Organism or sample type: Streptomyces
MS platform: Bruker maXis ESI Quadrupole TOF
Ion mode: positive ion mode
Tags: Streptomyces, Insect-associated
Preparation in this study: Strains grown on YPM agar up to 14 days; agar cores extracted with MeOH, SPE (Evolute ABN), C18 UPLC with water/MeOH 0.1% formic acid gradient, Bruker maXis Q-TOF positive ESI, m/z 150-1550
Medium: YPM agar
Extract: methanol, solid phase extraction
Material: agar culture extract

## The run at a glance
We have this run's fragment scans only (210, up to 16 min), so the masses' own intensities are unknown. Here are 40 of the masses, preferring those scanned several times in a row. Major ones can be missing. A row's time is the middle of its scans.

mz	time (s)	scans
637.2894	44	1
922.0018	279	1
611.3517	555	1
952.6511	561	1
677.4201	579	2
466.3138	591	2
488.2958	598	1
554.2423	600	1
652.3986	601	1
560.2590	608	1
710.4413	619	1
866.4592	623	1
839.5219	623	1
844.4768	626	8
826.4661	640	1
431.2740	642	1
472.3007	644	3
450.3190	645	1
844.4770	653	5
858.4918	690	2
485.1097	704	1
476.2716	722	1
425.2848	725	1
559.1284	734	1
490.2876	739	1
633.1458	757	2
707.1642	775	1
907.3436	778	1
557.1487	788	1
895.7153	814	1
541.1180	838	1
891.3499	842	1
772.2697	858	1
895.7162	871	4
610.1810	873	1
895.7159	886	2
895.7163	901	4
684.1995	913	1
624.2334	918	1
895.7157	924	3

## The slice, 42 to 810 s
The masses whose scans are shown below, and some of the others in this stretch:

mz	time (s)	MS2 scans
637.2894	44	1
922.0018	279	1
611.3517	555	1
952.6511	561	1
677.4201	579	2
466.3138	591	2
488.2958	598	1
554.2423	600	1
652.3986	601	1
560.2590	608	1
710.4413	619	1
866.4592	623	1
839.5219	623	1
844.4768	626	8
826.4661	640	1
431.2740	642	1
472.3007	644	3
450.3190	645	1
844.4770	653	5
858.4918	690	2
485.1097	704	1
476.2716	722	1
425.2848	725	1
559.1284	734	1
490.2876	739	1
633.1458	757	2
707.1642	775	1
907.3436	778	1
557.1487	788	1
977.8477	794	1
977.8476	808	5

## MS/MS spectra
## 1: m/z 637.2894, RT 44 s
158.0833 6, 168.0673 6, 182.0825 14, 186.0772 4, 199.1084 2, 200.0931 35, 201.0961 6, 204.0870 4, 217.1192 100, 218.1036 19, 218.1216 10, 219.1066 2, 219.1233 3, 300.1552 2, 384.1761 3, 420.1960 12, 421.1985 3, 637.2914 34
[M+H]+ of C26H44N4O14; a weak lead is Glucoallosamidin A, COCC1OC(OC2C(CO)OC(OC3C(O)C4N=C(N(C)C)OC4C3CO)C(NC(C)=O)C2O)C(NC(C)=O)C(O)C1O or something close to it. Estimated probability 0.52.
Peak formulas, by exact mass: 158.0833 C7H12NO3+; 168.0673 C8H10NO3+; 182.0825 C9H12NO3+; 186.0772 C8H12NO4+; 200.0931 C9H14NO4+; 217.1192 C9H17N2O4+; 218.1036 C9H16NO5+; 637.2914 precursor
Candidates for C26H44N4O14 [M+H]+, with the chance of each: 0.26 Glucoallosamidin A, COCC1OC(OC2C(CO)OC(OC3C(O)C4N=C(N(C)C)OC4C3CO)C(NC(C)=O)C2O)C(NC(C)=O)C(O)C1O; 0.23 CC(=O)NC1C(OC2C(O)C3N=C(N(C)C)OC3C2CO)OC(CO)C(OC2OC(C)(CO)C(O)C(O)C2NC(C)=O)C1O; 0.51 none of these

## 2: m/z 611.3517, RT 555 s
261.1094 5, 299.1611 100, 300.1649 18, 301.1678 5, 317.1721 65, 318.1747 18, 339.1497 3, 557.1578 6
Tentative composition C28H60NaO8S2+. Estimated probability 0.67.

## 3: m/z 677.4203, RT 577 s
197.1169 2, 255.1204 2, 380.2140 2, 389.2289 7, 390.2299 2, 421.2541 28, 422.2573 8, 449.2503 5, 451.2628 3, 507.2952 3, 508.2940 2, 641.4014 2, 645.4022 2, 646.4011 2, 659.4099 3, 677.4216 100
Tentative composition C36H62NaO10+. Estimated probability 0.70.
Peak formulas, by exact mass: 421.2541 C22H38NaO6+; 451.2628 C23H40NaO7+; 645.4022 C35H58NaO9+; 659.4099 C36H60NaO9+; 677.4216 precursor

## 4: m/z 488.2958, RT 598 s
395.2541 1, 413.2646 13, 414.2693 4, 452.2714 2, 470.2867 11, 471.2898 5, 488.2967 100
Likely glycocholic acid, CC(CCC(=O)NCC(=O)O)C1CCC2C3C(O)CC4CC(O)CCC4(C)C3CC(O)C12C or a close isomer (C26H43NO6, [M+Na]+). Estimated probability 0.81. Class: Steroids and steroid derivatives.
Peak formulas, by exact mass: 395.2541 C24H36NaO3+; 413.2646 C24H38NaO4+; 470.2867 C26H41NNaO5+; 488.2967 precursor
Candidates for C26H43NO6 [M+Na]+, with the chance of each: 0.39 glycocholic acid, CC(CCC(=O)NCC(=O)O)C1CCC2C3C(O)CC4CC(O)CCC4(C)C3CC(O)C12C; 0.11 CC(CCC(=O)NCC(=O)O)C1CCC2C3CC(O)C4CC(O)CCC4(C)C3CC(O)C12C; 0.05 CC(CCC(=O)NCC(=O)O)C1CCC2C3(O)CCC4CC(O)CCC4(C)C3CC(O)C12C; 0.45 none of these

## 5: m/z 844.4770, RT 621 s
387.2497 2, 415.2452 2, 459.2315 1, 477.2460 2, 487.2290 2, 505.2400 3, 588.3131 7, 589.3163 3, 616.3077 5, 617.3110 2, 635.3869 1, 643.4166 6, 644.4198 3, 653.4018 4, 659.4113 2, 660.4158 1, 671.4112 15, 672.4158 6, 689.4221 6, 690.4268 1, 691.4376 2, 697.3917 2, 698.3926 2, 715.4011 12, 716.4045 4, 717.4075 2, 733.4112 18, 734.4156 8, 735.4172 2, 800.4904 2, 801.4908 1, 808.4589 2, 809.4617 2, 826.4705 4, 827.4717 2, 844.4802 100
Precursor loses H2O to 826.4705, 2 H2O to 808.4589, CO2 to 800.4904. Formula: undetermined. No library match.

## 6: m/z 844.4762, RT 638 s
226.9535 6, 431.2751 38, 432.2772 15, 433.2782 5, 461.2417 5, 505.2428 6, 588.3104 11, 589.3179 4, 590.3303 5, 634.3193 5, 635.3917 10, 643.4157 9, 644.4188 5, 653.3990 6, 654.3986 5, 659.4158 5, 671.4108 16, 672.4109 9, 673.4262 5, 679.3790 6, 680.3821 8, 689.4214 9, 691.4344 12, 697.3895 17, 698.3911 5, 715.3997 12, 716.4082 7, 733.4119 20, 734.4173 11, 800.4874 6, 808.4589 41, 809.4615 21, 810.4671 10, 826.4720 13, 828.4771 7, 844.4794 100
Precursor loses H2O to 826.4720, 2 H2O to 808.4589, CO2 to 800.4874. Formula: undetermined. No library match.

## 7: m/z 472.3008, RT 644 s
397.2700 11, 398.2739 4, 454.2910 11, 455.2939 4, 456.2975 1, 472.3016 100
Tentatively glycodeoxycholic acid, CC(CCC(=O)NCC(=O)O)C1CCC2C3CCC4CC(O)CCC4(C)C3CC(O)C12C (C26H43NO5, [M+Na]+). Estimated probability 0.68. Class: Steroids and steroid derivatives.
Peak formulas, by exact mass: 397.2700 C24H38NaO3+; 454.2910 C26H41NNaO4+; 472.3016 precursor
Candidates for C26H43NO5 [M+Na]+, with the chance of each: 0.68 glycodeoxycholic acid, CC(CCC(=O)NCC(=O)O)C1CCC2C3CCC4CC(O)CCC4(C)C3CC(O)C12C; 0.04 Glycoursodeoxycholic acid, CC(CCC(=O)NCC(=O)O)C1CCC2C3C(O)CC4CC(O)CCC4(C)C3CCC12C; 0.04 Glycohyodeoxycholic acid, CC(CCC(=O)NCC(=O)O)C1CCC2C3CC(O)C4CC(O)CCC4(C)C3CCC12C; 0.24 none of these

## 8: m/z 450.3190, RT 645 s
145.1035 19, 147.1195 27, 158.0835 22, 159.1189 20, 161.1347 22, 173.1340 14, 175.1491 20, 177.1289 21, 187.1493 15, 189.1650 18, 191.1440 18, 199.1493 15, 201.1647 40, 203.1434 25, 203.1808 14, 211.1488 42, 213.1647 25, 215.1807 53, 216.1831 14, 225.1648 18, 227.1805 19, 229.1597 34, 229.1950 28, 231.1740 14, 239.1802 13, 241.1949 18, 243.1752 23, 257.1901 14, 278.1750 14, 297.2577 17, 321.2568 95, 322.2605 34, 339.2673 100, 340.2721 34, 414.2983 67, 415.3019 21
Comes out with scan 7, and together they fit one molecule, C26H43NO5, as [M+Na]+ there and [M+H]+ here. Without that clue: Likely Glycoursodeoxycholic acid, CC(CCC(=O)NCC(=O)O)C1CCC2C3C(O)CC4CC(O)CCC4(C)C3CCC12C (C26H43NO5, [M+H]+). Estimated probability 0.80. Class: Steroids and steroid derivatives.
Peak formulas, by exact mass: 145.1035 C11H13+; 158.0835 C7H12NO3+; 159.1189 C12H15+; 161.1347 C12H17+; 173.1340 C13H17+; 175.1491 C13H19+; 177.1289 C12H17O+; 187.1493 C14H19+; 189.1650 C14H21+; 191.1440 C13H19O+; 199.1493 C15H19+; 201.1647 C15H21+; 203.1434 C14H19O+; 203.1808 C15H23+; 211.1488 C16H19+; 213.1647 C16H21+; 215.1807 C16H23+; 225.1648 C17H21+; 227.1805 C17H23+; 229.1597 C16H21O+; 229.1950 C17H25+; 231.1740 C16H23O+; 239.1802 C18H23+; 241.1949 C18H25+; 243.1752 C17H23O+; 257.1901 C18H25O+; 278.1750 C16H24NO3+; 297.2577 C22H33+; 321.2568 C24H33+; 339.2673 C24H35O+; 414.2983 C26H40NO3+
Candidates for C26H43NO5 [M+H]+, with the chance of each: 0.80 Glycoursodeoxycholic acid, CC(CCC(=O)NCC(=O)O)C1CCC2C3C(O)CC4CC(O)CCC4(C)C3CCC12C; 0.03 glycodeoxycholic acid, CC(CCC(=O)NCC(=O)O)C1CCC2C3CCC4CC(O)CCC4(C)C3CC(O)C12C; 0.17 none of these

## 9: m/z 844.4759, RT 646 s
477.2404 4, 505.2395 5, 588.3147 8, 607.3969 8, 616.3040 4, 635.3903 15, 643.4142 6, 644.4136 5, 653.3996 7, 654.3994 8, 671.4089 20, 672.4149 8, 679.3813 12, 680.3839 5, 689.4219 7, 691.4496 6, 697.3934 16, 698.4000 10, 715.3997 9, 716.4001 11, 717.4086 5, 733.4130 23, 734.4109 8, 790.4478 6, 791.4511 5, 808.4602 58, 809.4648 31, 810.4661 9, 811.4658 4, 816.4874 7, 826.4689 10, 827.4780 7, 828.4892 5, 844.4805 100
Precursor loses H2O to 826.4689, CO to 816.4874, 2 H2O to 808.4602, 3 H2O to 790.4478. Formula: undetermined. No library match.

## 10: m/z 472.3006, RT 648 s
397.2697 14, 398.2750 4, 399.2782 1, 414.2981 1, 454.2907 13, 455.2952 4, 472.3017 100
Elutes with scan 8, and together they fit one molecule, C26H43NO5, as [M+H]+ there and [M+Na]+ here. Going by this scan only: Tentatively glycodeoxycholic acid, CC(CCC(=O)NCC(=O)O)C1CCC2C3CCC4CC(O)CCC4(C)C3CC(O)C12C (C26H43NO5, [M+Na]+). Estimated probability 0.68. Class: Steroids and steroid derivatives.
Peak formulas, by exact mass: 397.2697 C24H38NaO3+; 454.2907 C26H41NNaO4+; 472.3017 precursor
Candidates for C26H43NO5 [M+Na]+, with the chance of each: 0.68 glycodeoxycholic acid, CC(CCC(=O)NCC(=O)O)C1CCC2C3CCC4CC(O)CCC4(C)C3CC(O)C12C; 0.04 Glycoursodeoxycholic acid, CC(CCC(=O)NCC(=O)O)C1CCC2C3C(O)CC4CC(O)CCC4(C)C3CCC12C; 0.04 Glycohyodeoxycholic acid, CC(CCC(=O)NCC(=O)O)C1CCC2C3CC(O)C4CC(O)CCC4(C)C3CCC12C; 0.24 none of these

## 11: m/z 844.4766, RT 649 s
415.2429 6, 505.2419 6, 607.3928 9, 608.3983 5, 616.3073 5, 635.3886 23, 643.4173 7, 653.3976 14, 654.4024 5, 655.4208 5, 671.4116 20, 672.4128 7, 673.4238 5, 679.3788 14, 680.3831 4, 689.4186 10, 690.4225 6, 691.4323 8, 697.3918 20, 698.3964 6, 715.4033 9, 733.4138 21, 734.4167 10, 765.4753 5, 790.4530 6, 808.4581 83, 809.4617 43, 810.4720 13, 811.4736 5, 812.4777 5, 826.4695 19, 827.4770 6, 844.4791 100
Precursor loses H2O to 826.4695, 2 H2O to 808.4581. Formula: undetermined. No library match.

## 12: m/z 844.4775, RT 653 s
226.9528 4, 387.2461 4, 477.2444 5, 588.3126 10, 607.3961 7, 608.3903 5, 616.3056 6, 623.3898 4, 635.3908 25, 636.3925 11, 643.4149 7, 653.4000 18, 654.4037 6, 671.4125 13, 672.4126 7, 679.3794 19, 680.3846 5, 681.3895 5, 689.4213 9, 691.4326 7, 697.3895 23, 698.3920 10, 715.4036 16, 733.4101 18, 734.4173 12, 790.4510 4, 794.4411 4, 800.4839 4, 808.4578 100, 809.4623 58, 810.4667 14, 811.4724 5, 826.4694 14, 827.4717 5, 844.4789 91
Precursor loses H2O to 826.4694, 2 H2O to 808.4578. Formula: undetermined. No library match.

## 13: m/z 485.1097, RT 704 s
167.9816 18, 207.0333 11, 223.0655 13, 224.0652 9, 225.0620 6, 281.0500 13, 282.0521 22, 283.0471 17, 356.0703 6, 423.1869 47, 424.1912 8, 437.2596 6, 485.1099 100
Reads as siloxane background ion. Estimated probability 0.78.

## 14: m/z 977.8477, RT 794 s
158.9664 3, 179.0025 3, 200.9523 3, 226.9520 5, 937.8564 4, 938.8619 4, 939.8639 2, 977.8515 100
Reads as siloxane background ion. A better scan would help confirm this. Estimated probability 0.93.

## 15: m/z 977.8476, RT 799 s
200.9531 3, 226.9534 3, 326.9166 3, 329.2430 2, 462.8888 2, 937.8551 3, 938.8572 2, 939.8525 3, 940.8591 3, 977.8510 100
Reads as siloxane background ion. A better scan would help confirm this. Estimated probability 0.93.

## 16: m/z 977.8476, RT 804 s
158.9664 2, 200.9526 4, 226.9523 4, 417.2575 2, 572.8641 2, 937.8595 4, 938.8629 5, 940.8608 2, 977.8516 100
Reads as siloxane background ion. A better scan would help confirm this. Estimated probability 0.93.

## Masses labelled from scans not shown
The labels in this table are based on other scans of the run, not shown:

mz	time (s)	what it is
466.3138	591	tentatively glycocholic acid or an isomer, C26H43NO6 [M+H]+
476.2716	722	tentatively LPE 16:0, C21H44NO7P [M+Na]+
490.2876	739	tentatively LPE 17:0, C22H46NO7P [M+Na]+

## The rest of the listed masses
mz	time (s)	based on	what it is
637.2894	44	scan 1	tentatively Glucoallosamidin A or an isomer, C26H44N4O14 [M+H]+
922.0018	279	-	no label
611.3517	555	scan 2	tentatively C28H60NaO8S2+
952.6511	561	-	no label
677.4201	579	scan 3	tentatively C36H62NaO10+
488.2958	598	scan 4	likely glycocholic acid or an isomer, C26H43NO6 [M+Na]+
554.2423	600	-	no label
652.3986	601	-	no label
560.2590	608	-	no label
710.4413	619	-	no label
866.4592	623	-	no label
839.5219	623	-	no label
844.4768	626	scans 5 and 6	no label
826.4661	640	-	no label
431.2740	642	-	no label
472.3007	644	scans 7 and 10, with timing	tentatively glycodeoxycholic acid, C26H43NO5 [M+Na]+, though it may just be [M+Na]+ of the molecule that gives 450.3190 (likely Glycoursodeoxycholic acid)
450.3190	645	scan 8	likely Glycoursodeoxycholic acid, C26H43NO5 [M+H]+
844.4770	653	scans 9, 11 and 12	no label
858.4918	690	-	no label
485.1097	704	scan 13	probably a siloxane background ion
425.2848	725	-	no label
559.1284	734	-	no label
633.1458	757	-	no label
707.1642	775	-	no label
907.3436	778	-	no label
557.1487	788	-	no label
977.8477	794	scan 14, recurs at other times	probably a siloxane background ion (perhaps background, or a peak's tail)
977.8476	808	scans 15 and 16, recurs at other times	probably a siloxane background ion (perhaps background, or a peak's tail)